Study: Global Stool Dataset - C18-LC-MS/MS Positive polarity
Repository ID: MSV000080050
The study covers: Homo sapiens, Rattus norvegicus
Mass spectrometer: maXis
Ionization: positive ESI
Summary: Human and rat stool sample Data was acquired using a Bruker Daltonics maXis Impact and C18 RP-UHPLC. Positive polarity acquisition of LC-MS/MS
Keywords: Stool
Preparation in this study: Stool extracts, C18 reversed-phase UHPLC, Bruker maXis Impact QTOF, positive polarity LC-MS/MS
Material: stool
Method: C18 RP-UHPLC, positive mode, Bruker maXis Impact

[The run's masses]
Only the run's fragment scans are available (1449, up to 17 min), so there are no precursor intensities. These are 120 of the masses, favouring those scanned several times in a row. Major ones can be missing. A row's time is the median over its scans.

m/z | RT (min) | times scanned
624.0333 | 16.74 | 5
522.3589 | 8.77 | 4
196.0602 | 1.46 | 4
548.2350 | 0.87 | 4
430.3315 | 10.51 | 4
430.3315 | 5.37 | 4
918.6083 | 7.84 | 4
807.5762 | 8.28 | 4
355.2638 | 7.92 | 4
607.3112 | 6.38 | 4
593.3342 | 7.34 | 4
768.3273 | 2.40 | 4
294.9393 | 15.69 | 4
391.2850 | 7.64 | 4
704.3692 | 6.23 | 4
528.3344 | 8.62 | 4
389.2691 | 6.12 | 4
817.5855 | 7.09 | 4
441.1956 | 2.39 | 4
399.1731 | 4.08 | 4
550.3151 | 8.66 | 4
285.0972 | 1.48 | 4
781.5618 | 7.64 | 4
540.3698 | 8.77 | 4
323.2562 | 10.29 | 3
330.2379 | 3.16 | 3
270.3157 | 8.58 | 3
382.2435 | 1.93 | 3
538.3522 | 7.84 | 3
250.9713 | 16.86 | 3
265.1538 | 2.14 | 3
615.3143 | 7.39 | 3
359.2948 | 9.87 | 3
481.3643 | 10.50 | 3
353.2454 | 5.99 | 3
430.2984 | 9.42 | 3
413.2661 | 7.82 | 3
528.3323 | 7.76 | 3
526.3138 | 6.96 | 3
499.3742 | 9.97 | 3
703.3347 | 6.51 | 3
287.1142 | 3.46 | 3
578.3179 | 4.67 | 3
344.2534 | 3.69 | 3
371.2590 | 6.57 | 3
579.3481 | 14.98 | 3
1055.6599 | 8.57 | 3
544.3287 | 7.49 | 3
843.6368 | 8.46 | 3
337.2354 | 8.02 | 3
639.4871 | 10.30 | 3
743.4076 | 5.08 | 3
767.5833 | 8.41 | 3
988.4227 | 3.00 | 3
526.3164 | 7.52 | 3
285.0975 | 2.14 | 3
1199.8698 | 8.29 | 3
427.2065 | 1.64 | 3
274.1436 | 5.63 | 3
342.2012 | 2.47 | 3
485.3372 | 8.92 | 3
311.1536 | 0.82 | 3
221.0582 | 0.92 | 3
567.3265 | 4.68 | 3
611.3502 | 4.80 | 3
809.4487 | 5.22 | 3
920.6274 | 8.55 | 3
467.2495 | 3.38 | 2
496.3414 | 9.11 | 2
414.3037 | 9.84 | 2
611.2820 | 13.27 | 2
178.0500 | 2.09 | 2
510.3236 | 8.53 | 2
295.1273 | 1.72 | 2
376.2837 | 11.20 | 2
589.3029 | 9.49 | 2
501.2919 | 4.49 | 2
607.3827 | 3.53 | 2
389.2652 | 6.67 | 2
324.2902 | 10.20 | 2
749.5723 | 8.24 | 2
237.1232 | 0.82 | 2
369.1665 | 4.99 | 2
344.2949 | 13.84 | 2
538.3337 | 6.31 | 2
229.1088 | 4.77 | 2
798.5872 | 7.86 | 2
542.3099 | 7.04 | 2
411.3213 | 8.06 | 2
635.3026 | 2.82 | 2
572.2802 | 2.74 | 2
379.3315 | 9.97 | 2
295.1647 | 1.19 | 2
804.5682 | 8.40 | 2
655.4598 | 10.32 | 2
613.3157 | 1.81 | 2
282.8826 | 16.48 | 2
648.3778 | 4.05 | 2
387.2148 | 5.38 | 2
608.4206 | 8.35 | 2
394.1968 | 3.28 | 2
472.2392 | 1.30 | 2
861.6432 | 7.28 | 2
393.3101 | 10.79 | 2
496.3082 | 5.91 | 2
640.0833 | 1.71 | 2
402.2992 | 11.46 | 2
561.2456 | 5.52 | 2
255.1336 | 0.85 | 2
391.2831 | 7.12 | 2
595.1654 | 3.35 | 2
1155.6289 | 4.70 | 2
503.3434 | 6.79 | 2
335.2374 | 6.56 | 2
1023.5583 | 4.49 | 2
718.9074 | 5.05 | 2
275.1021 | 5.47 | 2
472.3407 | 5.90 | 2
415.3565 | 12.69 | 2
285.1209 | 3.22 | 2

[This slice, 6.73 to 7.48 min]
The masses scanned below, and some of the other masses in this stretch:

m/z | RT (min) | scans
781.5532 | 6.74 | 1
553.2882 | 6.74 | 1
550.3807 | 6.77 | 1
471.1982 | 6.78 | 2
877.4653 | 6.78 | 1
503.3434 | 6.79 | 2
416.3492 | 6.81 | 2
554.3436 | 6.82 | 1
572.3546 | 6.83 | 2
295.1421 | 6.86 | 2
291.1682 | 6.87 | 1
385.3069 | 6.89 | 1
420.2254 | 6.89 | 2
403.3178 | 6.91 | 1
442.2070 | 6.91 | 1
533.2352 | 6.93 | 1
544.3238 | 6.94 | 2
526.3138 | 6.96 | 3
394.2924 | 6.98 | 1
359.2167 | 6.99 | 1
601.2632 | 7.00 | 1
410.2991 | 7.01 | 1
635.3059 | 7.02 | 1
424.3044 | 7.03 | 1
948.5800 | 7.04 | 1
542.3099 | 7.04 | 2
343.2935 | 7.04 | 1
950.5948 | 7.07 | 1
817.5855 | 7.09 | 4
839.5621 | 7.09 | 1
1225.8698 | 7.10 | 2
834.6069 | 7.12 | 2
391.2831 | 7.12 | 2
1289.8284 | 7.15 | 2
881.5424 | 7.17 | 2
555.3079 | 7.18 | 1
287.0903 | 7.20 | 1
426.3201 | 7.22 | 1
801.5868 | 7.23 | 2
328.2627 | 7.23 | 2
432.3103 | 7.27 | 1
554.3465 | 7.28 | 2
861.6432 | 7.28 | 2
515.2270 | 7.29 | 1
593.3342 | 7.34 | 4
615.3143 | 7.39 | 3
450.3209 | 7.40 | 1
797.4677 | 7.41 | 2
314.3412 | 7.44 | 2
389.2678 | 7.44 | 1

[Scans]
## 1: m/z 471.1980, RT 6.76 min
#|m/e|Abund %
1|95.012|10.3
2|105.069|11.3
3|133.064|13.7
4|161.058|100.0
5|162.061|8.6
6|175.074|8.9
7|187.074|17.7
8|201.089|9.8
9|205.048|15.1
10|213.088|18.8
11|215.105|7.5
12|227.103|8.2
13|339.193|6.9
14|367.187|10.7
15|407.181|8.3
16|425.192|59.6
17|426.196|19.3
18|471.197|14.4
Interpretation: [M+H]+ of C26H30O8. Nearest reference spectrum Limonin, CC1(C)OC2CC(=O)OCC23C1CC(=O)C1(C)C3CCC2(C)C(c3ccoc3)OC(=O)C3OC321; the fit is partial, so an isomer is as likely. Belongs to Lipids and lipid-like molecules > Prenol lipids.
Peak formulas, by exact mass:
  95.012 = C5H3O2+
  105.069 = C8H9+
  133.064 = C9H9O+
  161.058 = C10H9O2+
  175.074 = C11H11O2+
  187.074 = C12H11O2+
  201.089 = C13H13O2+
  205.048 = C11H9O4+
  213.088 = C14H13O2+
  215.105 = C14H15O2+
  339.193 = C22H27O3+
  367.187 = C23H27O4+
  407.181 = C25H27O5+
  425.192 = C25H29O6+
  471.197 = precursor

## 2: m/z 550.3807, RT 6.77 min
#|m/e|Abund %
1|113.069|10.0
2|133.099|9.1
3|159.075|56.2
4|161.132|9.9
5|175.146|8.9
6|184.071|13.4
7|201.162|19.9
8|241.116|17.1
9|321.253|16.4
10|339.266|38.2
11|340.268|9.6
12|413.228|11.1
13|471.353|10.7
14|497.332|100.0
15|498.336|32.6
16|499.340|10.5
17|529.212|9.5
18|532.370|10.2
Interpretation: Level 3: C30H51N3O6 | [M+H]+ | Citrulline-UDCA or isomer | CC(CCC(=O)NC(CCCNC(N)=O)C(=O)O)C1CCC2C3C(O)CC4CC(O)CCC4(C)C3CCC12C Alternative with the same formula: Citrulline-HDCA (CC(CCC(=O)NC(CCCNC(N)=O)C(=O)O)C1CCC2C3CC(O)C4CC(O)CCC4(C)C3CCC12C).
Peak formulas, by exact mass:
  113.069 = C5H9N2O+
  159.075 = C6H11N2O3+
  161.132 = C12H17+
  175.146 = C13H19+
  201.162 = C15H21+
  241.116 = C11H17N2O4+
  321.253 = C19H33N2O2+
  497.332 = C30H45N2O4+
  532.370 = C30H50N3O5+

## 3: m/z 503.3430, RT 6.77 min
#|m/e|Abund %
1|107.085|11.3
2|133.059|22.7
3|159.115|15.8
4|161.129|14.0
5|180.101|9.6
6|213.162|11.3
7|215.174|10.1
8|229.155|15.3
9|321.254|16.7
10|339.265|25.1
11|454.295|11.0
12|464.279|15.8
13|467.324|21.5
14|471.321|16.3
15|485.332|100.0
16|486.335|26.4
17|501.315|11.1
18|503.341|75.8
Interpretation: Best ion formula, uncertain: C29H47N2O5+. A better scan would help confirm this.
Peak formulas, by exact mass:
  107.085 = C8H11+
  133.059 = C4H9N2O3+
  159.115 = C12H15+
  161.129 = C7H17N2O2+
  180.101 = C10H14NO2+
  213.162 = C16H21+
  215.174 = C11H23N2O2+
  229.155 = C11H21N2O3+
  454.295 = C28H40NO4+
  467.324 = C29H43N2O3+
  471.321 = C28H43N2O4+
  485.332 = C29H45N2O4+
  503.341 = precursor

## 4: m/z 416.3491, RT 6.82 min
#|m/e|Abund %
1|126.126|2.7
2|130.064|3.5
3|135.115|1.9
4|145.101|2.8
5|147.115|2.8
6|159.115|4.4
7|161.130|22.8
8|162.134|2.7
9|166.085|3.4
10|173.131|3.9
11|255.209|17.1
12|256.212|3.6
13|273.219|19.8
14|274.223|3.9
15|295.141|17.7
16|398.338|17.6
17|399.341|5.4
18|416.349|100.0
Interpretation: Tentatively Tomatidine, CC1CCC2(NC1)OC1CC3C4CCC5CC(O)CCC5(C)C4CCC3(C)C1C2C (C27H45NO2, [M+H]+). Likely class: Steroids and steroid derivatives.
Ranked candidates for C27H45NO2 [M+H]+:
  Tomatidine, CC1CCC2(NC1)OC1CC3C4CCC5CC(O)CCC5(C)C4CCC3(C)C1C2C, p=63%
  CC1=C(CCC(C)CN)OC2CC3C4CCC5CC(O)CCC5(C)C4CCC3(C)C12, p=8%
  other, p=29%
Peak formulas, by exact mass:
  126.126 = C8H16N+
  130.064 = C9H8N+
  135.115 = C10H15+
  145.101 = C11H13+
  147.115 = C11H15+
  159.115 = C12H15+
  161.130 = C12H17+
  166.085 = C9H12NO2+
  173.131 = C13H17+
  255.209 = C19H27+
  273.219 = C19H29O+
  398.338 = C27H44NO+
  416.349 = precursor

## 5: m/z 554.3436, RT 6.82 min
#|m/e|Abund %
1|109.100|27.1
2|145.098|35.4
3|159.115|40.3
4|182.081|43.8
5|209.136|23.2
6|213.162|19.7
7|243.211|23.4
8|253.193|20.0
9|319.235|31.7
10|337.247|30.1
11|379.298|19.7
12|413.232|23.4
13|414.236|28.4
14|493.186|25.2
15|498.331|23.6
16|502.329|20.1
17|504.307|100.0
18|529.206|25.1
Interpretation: Unassigned.

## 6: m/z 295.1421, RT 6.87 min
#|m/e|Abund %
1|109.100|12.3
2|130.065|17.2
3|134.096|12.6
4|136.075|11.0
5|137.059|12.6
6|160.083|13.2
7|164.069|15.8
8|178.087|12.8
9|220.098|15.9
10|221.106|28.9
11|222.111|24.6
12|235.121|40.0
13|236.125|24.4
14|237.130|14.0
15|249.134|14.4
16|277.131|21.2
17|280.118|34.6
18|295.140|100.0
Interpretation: Best ion formula, uncertain: C18H19N2O2+.
Peak formulas, by exact mass:
  109.100 = C8H13+
  130.065 = C9H8N+
  134.096 = C9H12N+
  136.075 = C8H10NO+
  137.059 = C8H9O2+
  164.069 = C9H10NO2+
  178.087 = C10H12NO2+
  221.106 = C15H13N2+
  235.121 = C16H15N2+
  277.131 = C18H17N2O+
  295.140 = precursor

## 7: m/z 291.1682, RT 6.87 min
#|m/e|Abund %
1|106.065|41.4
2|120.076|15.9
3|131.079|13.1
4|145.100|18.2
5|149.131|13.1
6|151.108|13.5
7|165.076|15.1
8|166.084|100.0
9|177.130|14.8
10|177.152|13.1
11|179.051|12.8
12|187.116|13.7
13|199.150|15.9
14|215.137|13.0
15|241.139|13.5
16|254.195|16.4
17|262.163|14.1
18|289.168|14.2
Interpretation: Best ion formula, uncertain: C16H23N2O3+. A better scan would help confirm this. Much of the strong signal is not assigned to this ion.

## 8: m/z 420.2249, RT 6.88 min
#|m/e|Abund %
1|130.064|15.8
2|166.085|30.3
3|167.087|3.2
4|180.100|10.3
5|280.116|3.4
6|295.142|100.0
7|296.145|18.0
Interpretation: Best ion formula, uncertain: C25H30N3O3+.
Peak formulas, by exact mass:
  130.064 = C9H8N+
  166.085 = C9H12NO2+
  180.100 = C10H14NO2+
  295.142 = C18H19N2O2+

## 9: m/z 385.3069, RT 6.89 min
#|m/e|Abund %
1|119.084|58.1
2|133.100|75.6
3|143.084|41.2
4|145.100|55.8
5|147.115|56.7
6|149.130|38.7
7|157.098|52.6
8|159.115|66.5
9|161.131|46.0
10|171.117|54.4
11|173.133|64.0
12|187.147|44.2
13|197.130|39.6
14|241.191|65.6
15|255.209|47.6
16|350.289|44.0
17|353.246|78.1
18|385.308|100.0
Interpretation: The ion is C26H41O2+. A better scan would help confirm this.
Peak formulas, by exact mass:
  119.084 = C9H11+
  133.100 = C10H13+
  143.084 = C11H11+
  145.100 = C11H13+
  147.115 = C11H15+
  159.115 = C12H15+
  161.131 = C12H17+
  171.117 = C13H15+
  187.147 = C14H19+
  197.130 = C15H17+
  255.209 = C19H27+
  385.308 = precursor

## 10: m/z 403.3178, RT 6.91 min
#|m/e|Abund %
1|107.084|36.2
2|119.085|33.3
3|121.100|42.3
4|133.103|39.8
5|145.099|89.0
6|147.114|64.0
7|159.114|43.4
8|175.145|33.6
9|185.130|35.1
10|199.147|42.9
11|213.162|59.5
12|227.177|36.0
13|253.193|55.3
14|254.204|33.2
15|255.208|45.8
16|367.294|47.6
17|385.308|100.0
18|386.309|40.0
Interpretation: Ion C26H43O3+, likely [M+H-2H2O]+ of C26H46O5; structure open. Likely class: Steroids and steroid derivatives. A better scan would help confirm this.
Ranked candidates for C26H46O5 [M+H-2H2O]+:
  CC(CCC(O)CCO)C1CCC2C3C(O)CC4CC(O)CCC4(C)C3CC(O)C12C, p=9%
  CC(O)C(O)CCC(C)C1CCC2C3C(O)CC4CC(O)CCC4(C)C3CC(O)C12C, p=3%
  other, p=88%
Peak formulas, by exact mass:
  107.084 = C8H11+
  119.085 = C9H11+
  121.100 = C9H13+
  145.099 = C11H13+
  185.130 = C14H17+
  199.147 = C15H19+
  213.162 = C16H21+
  227.177 = C17H23+
  255.208 = C19H27+
  385.308 = C26H41O2+

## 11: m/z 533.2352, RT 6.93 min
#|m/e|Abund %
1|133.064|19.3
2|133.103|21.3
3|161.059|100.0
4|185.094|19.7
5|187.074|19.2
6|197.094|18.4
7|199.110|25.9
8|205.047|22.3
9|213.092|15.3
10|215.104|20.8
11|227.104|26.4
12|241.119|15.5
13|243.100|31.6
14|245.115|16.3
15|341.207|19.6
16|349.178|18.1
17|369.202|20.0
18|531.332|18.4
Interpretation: Ion C28H37O10+, likely [M+H]+ of C28H36O10; structure open.
Ranked candidates for C28H36O10 [M+H]+:
  Nomilinic acid, CC(=O)OC(CC(=O)O)C1(C)C(C(C)(C)O)CC(=O)C2(C)C1CCC1(C)C(c3ccoc3)OC(=O)C3OC312, p=33%
  CC(=O)OC(C)(C)C1C(=O)CC2(C)C(CCC3(C)C(c4ccoc4)OC(=O)C4OC432)C1(C)C(O)CC(=O)O, p=6%
  CC(=O)OC1CC2C(C)(C)OC(=O)CC(O)C2(C)C2C(O)CC3(C)C(c4ccoc4)OC(=O)C4OC43C12C, p=5%
  other, p=56%
Peak formulas, by exact mass:
  133.064 = C9H9O+
  161.059 = C10H9O2+
  187.074 = C12H11O2+
  197.094 = C14H13O+
  199.110 = C14H15O+
  205.047 = C11H9O4+
  213.092 = C14H13O2+
  227.104 = C15H15O2+
  241.119 = C16H17O2+
  243.100 = C15H15O3+
  245.115 = C15H17O3+
  341.207 = C22H29O3+
  349.178 = C23H25O3+
  369.202 = C23H29O4+

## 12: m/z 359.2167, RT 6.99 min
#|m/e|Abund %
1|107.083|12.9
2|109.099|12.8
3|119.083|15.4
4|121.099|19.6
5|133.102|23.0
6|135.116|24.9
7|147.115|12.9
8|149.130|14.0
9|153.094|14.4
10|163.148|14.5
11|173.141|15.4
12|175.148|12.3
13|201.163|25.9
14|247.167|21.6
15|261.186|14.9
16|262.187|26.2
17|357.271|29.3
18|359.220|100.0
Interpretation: Best ion formula, uncertain: C20H32NaO4+. A better scan would help confirm this.
Peak formulas, by exact mass:
  133.102 = C10H13+
  135.116 = C10H15+
  147.115 = C11H15+
  163.148 = C12H19+
  175.148 = C13H19+
  201.163 = C15H21+
  261.186 = C17H25O2+
  359.220 = precursor

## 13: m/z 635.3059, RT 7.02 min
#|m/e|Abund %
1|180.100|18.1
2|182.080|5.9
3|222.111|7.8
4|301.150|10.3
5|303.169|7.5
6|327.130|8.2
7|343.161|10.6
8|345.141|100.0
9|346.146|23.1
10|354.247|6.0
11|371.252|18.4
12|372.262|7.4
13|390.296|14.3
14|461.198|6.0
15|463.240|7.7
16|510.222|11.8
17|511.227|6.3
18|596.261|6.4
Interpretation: Ion C34H43N4O8+, likely [M+H]+ of C34H42N4O8; structure open. A better scan would help confirm this.
Peak formulas, by exact mass:
  180.100 = C10H14NO2+
  182.080 = C9H12NO3+
  222.111 = C12H16NO3+
  301.150 = C12H21N4O5+
  303.169 = C17H23N2O3+
  372.262 = C22H34N3O2+
  511.227 = C29H35O8+

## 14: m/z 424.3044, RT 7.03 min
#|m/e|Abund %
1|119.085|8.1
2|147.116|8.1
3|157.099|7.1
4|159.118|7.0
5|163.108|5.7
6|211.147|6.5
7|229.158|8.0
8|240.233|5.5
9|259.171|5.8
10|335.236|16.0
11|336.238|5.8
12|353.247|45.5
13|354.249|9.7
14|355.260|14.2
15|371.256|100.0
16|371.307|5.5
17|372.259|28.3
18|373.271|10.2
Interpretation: [M+NH4]+ of C24H38O5; probably 3-Dehydrocholic acid, CC(CCC(=O)O)C1CCC2C3C(O)CC4CC(=O)CCC4(C)C3CC(O)C12C or a near isomer. Likely class: Steroids and steroid derivatives.
Ranked candidates for C24H38O5 [M+NH4]+:
  3-Dehydrocholic acid, CC(CCC(=O)O)C1CCC2C3C(O)CC4CC(=O)CCC4(C)C3CC(O)C12C, p=37%
  other, p=63%
Peak formulas, by exact mass:
  119.085 = C9H11+
  147.116 = C11H15+
  211.147 = C16H19+
  229.158 = C16H21O+
  240.233 = C15H30NO+
  335.236 = C24H31O+
  353.247 = C24H33O2+
  371.256 = C24H35O3+

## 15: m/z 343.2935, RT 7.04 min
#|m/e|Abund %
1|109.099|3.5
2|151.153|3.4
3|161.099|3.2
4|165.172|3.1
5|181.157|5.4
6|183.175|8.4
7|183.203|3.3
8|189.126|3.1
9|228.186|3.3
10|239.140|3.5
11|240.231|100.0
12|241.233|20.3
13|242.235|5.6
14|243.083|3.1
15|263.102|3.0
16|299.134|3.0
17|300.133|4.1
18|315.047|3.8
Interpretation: Best ion formula, uncertain: C19H39N2O3+. Likely class: Carboxylic acids and derivatives.
Peak formulas, by exact mass:
  181.157 = C12H21O+
  183.175 = C12H23O+
  240.231 = C15H30NO+

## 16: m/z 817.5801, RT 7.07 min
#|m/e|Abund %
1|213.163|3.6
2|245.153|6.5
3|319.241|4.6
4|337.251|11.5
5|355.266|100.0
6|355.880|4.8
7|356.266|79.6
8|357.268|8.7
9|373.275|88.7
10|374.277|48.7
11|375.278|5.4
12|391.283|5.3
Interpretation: The ion is C48H81O10+. Likely class: Steroids and steroid derivatives.
Peak formulas, by exact mass:
  245.153 = C16H21O2+
  319.241 = C24H31+
  337.251 = C24H33O+
  373.275 = C24H37O3+
  391.283 = C24H39O4+

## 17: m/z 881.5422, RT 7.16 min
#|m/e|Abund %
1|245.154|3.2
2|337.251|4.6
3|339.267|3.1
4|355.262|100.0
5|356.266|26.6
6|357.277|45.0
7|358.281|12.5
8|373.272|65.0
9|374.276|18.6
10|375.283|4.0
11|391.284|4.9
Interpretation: Best ion formula, uncertain: C49H78NaO12+. This ion alone may not settle the call.

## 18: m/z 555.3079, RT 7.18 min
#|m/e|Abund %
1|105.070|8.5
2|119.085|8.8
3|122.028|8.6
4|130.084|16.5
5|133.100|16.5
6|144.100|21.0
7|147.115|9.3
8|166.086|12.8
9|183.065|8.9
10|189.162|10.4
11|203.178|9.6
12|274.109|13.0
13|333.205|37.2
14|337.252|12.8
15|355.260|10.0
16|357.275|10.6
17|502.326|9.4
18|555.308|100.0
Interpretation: Fragments with one fitting formula: 105.070 C8H9+.

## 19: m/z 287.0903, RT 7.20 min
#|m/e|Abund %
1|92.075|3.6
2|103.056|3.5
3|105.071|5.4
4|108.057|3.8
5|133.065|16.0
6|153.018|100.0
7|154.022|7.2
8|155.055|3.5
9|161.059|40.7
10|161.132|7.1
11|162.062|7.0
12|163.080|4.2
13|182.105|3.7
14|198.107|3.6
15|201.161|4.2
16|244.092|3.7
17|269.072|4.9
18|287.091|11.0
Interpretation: Tentatively isosakuranetin, COc1ccc(C2CC(=O)c3c(O)cc(O)cc3O2)cc1 (C16H14O5, [M+H]+). A better scan would help confirm this.
Ranked candidates for C16H14O5 [M+H]+:
  isosakuranetin, COc1ccc(C2CC(=O)c3c(O)cc(O)cc3O2)cc1, p=68%
  other, p=32%
Peak formulas, by exact mass:
  105.071 = C8H9+
  133.065 = C9H9O+
  153.018 = C7H5O4+
  161.059 = C10H9O2+
  287.091 = precursor

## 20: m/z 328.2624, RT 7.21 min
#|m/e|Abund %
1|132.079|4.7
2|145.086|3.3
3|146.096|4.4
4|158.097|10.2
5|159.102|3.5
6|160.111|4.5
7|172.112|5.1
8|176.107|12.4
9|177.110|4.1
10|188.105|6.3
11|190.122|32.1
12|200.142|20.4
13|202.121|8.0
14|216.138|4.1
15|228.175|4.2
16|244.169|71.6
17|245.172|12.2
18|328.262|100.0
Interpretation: The ion is C22H34NO+.
Peak formulas, by exact mass:
  132.079 = C9H10N+
  146.096 = C10H12N+
  158.097 = C11H12N+
  160.111 = C11H14N+
  172.112 = C12H14N+
  176.107 = C11H14NO+
  188.105 = C12H14NO+
  190.122 = C12H16NO+
  200.142 = C14H18N+
  202.121 = C13H16NO+
  216.138 = C14H18NO+
  228.175 = C16H22N+
  244.169 = C16H22NO+
  328.262 = precursor

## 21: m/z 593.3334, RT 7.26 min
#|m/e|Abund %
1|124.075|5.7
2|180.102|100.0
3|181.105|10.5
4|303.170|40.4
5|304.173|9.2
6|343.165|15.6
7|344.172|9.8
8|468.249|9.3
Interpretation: Tentatively Urobilinogen, CCC1=C(C)C(Cc2[nH]c(Cc3[nH]c(CC4NC(=O)C(C)=C4CC)c(C)c3CCC(=O)O)c(CCC(=O)O)c2C)NC1=O (C33H44N4O6, [M+H]+). Likely class: Tetrapyrroles and derivatives.
Ranked candidates for C33H44N4O6 [M+H]+:
  Urobilinogen, CCC1=C(C)C(Cc2[nH]c(Cc3[nH]c(CC4NC(=O)C(C)=C4CC)c(C)c3CCC(=O)O)c(CCC(=O)O)c2C)NC1=O, p=65%
  CCC1=C(C)C(Cc2[nH]c(Cc3[nH]c(CC4NC(=O)C(CC)=C4C)c(C)c3CCC(=O)O)c(CCC(=O)O)c2C)NC1=O, p=6%
  other, p=29%
Peak formulas, by exact mass:
  124.075 = C7H10NO+
  180.102 = C10H14NO2+
  303.170 = C17H23N2O3+

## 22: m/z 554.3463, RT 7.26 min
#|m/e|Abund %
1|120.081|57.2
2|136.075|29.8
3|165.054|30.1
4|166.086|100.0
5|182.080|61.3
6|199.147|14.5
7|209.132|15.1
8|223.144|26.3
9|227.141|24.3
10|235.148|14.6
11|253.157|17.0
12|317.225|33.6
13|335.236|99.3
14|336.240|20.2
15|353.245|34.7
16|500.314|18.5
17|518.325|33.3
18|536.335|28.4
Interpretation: Ion C33H48NO6+, likely [M+H]+ of C33H47NO6; structure open. Likely class: Steroids and steroid derivatives.
Ranked candidates for C33H47NO6 [M+H]+:
  CC(CCC(=O)NC(Cc1ccccc1)C(=O)O)C1CCC2C3C(=O)CC4CC(O)CCC4(C)C3CC(O)C12C (in silico), p=20%
  other, p=80%
Peak formulas, by exact mass:
  120.081 = C8H10N+
  136.075 = C8H10NO+
  165.054 = C9H9O3+
  166.086 = C9H12NO2+
  182.080 = C9H12NO3+
  199.147 = C15H19+
  209.132 = C16H17+
  227.141 = C16H19O+
  235.148 = C18H19+
  253.157 = C18H21O+
  317.225 = C24H29+
  335.236 = C24H31O+
  353.245 = C24H33O2+
  500.314 = C33H42NO3+
  518.325 = C33H44NO4+
  536.335 = C33H46NO5+

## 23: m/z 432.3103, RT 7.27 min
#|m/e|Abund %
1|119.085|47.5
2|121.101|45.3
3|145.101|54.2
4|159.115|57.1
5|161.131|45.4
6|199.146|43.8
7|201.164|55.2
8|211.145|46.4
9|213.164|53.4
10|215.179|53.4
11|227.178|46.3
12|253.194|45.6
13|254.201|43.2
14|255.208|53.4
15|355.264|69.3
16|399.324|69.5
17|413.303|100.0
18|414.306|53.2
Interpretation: Best ion formula, uncertain: C26H42NO4+.
Peak formulas, by exact mass:
  119.085 = C9H11+
  121.101 = C9H13+
  145.101 = C11H13+
  159.115 = C12H15+
  161.131 = C12H17+
  199.146 = C15H19+
  201.164 = C15H21+
  213.164 = C16H21+
  215.179 = C16H23+
  227.178 = C17H23+
  253.194 = C19H25+
  255.208 = C19H27+
  355.264 = C24H35O2+

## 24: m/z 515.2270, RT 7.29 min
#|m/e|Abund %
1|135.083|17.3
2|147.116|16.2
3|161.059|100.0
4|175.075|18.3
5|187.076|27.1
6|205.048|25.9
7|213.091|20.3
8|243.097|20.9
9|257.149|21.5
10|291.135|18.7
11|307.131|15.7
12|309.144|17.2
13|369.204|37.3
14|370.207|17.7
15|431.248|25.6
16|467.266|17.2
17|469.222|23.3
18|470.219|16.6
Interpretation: Best ion formula, uncertain: C28H35O9+.
Peak formulas, by exact mass:
  147.116 = C11H15+
  161.059 = C10H9O2+
  175.075 = C11H11O2+
  187.076 = C12H11O2+
  205.048 = C11H9O4+
  213.091 = C14H13O2+
  291.135 = C20H19O2+
  307.131 = C20H19O3+
  309.144 = C20H21O3+
  369.204 = C23H29O4+
  469.222 = C27H33O7+

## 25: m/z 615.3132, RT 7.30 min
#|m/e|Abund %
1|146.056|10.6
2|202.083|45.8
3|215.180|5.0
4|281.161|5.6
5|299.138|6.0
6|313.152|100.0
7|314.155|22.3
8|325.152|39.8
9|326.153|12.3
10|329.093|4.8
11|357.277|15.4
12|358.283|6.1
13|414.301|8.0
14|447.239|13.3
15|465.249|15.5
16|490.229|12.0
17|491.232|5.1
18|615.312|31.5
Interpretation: Appears at about the same time as scan 21, and the two masses fit one molecule, C33H44N4O6, as [M+H]+ there and [M+Na]+ here. Tentatively Urobilinogen, CCC1=C(C)C(Cc2[nH]c(Cc3[nH]c(CC4NC(=O)C(C)=C4CC)c(C)c3CCC(=O)O)c(CCC(=O)O)c2C)NC1=O (C33H44N4O6, [M+Na]+). Likely class: Tetrapyrroles and derivatives.
Ranked candidates for C33H44N4O6 [M+Na]+:
  Urobilinogen, CCC1=C(C)C(Cc2[nH]c(Cc3[nH]c(CC4NC(=O)C(C)=C4CC)c(C)c3CCC(=O)O)c(CCC(=O)O)c2C)NC1=O, p=52%
  CCC1=C(C)C(Cc2[nH]c(Cc3[nH]c(CC4NC(=O)C(CC)=C4C)c(C)c3CCC(=O)O)c(CCC(=O)O)c2C)NC1=O, p=16%
  other, p=32%
Peak formulas, by exact mass:
  215.180 = C16H23+
  615.312 = precursor

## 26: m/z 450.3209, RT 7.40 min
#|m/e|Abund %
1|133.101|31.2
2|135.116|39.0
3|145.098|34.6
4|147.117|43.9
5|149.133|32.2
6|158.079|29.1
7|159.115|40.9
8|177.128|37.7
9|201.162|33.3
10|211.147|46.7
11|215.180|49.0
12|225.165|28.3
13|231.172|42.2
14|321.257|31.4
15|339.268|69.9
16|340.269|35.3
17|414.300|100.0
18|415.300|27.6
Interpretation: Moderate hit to glycodeoxycholic acid, CC(CCC(=O)NCC(=O)O)C1CCC2C3CCC4CC(O)CCC4(C)C3CC(O)C12C; C26H43NO5 as [M+H]+. The formula is firmer than the structure. Class: Lipids and lipid-like molecules / Steroids and steroid derivatives.
Peak formulas, by exact mass:
  133.101 = C10H13+
  135.116 = C10H15+
  147.117 = C11H15+
  149.133 = C11H17+
  158.079 = C7H12NO3+
  159.115 = C12H15+
  177.128 = C12H17O+
  201.162 = C15H21+
  211.147 = C16H19+
  215.180 = C16H23+
  231.172 = C16H23O+
  321.257 = C24H33+
  339.268 = C24H35O+
  414.300 = C26H40NO3+

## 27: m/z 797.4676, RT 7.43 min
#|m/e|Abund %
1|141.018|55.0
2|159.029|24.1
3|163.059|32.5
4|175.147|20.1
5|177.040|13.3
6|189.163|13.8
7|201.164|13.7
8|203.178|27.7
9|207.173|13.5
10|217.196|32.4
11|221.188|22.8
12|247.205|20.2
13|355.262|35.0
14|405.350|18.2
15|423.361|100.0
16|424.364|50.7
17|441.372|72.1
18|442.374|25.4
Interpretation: Tentatively Soyasaponin III, CC1(C)CC(O)C2(C)CCC3(C)C(=CCC4C5(C)CCC(OC6OC(C(=O)O)C(O)C(O)C6OC6OC(CO)C(O)C(O)C6O)C(C)(CO)C5CCC43C)C2C1 or a related isomer (C42H68O14, [M+H]+). Likely class: Prenol lipids.
Peak formulas, by exact mass:
  141.018 = C6H5O4+
  159.029 = C6H7O5+
  163.059 = C6H11O5+
  175.147 = C13H19+
  177.040 = C6H9O6+
  189.163 = C14H21+
  201.164 = C15H21+
  203.178 = C15H23+
  207.173 = C14H23O+
  221.188 = C15H25O+
  247.205 = C17H27O+
  355.262 = C24H35O2+
  405.350 = C30H45+
  423.361 = C30H47O+
  441.372 = C30H49O2+

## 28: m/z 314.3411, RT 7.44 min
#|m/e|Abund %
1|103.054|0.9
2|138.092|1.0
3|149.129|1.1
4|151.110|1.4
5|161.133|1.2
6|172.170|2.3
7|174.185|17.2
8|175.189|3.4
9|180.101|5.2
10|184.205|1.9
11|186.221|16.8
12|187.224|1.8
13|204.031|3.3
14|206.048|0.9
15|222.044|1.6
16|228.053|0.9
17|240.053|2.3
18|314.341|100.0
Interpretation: Best ion formula, uncertain: C20H44NO+.
Peak formulas, by exact mass:
  172.170 = C10H22NO+
  174.185 = C10H24NO+
  184.205 = C12H26N+
  186.221 = C12H28N+
  314.341 = precursor

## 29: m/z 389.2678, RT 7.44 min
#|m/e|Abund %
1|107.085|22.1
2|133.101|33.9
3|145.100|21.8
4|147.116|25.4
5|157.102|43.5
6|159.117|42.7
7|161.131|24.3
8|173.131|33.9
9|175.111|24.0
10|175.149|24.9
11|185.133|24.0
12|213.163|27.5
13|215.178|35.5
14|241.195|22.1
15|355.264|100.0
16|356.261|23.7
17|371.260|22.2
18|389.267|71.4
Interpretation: The ion is C24H37O4+. Likely class: Steroids and steroid derivatives.
Peak formulas, by exact mass:
  107.085 = C8H11+
  133.101 = C10H13+
  145.100 = C11H13+
  147.116 = C11H15+
  157.102 = C12H13+
  159.117 = C12H15+
  161.131 = C12H17+
  173.131 = C13H17+
  175.111 = C12H15O+
  185.133 = C14H17+
  213.163 = C16H21+
  215.178 = C16H23+
  241.195 = C18H25+
  371.260 = C24H35O3+
  389.267 = precursor

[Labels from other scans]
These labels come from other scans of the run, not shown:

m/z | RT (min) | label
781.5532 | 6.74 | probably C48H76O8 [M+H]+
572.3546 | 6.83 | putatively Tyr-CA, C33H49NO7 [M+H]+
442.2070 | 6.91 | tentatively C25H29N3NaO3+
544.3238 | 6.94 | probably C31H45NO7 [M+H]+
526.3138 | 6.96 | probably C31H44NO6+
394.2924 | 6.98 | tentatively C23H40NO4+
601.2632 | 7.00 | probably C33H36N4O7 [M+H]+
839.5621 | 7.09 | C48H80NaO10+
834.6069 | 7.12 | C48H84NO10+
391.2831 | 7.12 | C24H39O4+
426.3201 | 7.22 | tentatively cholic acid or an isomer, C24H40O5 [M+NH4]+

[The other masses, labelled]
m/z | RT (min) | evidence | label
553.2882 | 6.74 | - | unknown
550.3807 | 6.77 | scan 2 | tentatively Citrulline-UDCA or an isomer, C30H51N3O6 [M+H]+
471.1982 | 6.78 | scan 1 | tentatively Limonin or an isomer, C26H30O8 [M+H]+
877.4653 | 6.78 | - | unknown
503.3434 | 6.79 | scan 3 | tentatively C29H47N2O5+
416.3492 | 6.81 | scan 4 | tentatively Tomatidine, C27H45NO2 [M+H]+
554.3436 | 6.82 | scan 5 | unknown
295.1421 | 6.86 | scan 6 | tentatively C18H19N2O2+
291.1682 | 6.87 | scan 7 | tentatively C16H23N2O3+ (the spectrum may be mixed)
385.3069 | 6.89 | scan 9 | probably C26H41O2+
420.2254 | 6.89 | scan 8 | tentatively C25H30N3O3+
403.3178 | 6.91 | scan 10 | probably C26H46O5 [M+H-2H2O]+
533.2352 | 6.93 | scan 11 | probably C28H36O10 [M+H]+
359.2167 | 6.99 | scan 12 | tentatively C20H32NaO4+
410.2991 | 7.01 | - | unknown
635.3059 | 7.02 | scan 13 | probably C34H42N4O8 [M+H]+
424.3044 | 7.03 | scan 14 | likely 3-Dehydrocholic acid or an isomer, C24H38O5 [M+NH4]+
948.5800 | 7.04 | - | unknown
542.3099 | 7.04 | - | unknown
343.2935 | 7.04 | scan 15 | tentatively C19H39N2O3+
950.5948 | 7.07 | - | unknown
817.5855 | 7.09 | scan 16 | C48H81O10+
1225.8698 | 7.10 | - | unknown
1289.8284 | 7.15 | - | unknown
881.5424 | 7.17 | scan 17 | tentatively C49H78NaO12+
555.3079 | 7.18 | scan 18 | unknown
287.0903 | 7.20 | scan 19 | tentatively isosakuranetin, C16H14O5 [M+H]+
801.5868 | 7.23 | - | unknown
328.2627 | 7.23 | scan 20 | C22H34NO+
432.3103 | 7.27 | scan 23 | tentatively C26H42NO4+
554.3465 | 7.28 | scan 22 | probably C33H47NO6 [M+H]+
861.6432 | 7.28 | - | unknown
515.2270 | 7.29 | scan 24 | tentatively C28H35O9+
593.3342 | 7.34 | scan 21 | tentatively Urobilinogen, C33H44N4O6 [M+H]+
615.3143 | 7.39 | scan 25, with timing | probably [M+Na]+ of the molecule that gives 593.3342 (tentatively Urobilinogen)
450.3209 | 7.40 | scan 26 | tentatively glycodeoxycholic acid or an isomer, C26H43NO5 [M+H]+
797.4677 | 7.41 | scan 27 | tentatively Soyasaponin III or an isomer, C42H68O14 [M+H]+
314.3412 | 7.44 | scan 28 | tentatively C20H44NO+
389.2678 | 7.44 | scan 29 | C24H37O4+

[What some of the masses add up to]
- At 7.34 min, 2 masses probably come from one molecule, tentatively Urobilinogen (C33H44N4O6): 593.3342 [M+H]+ and 615.3143 [M+Na]+.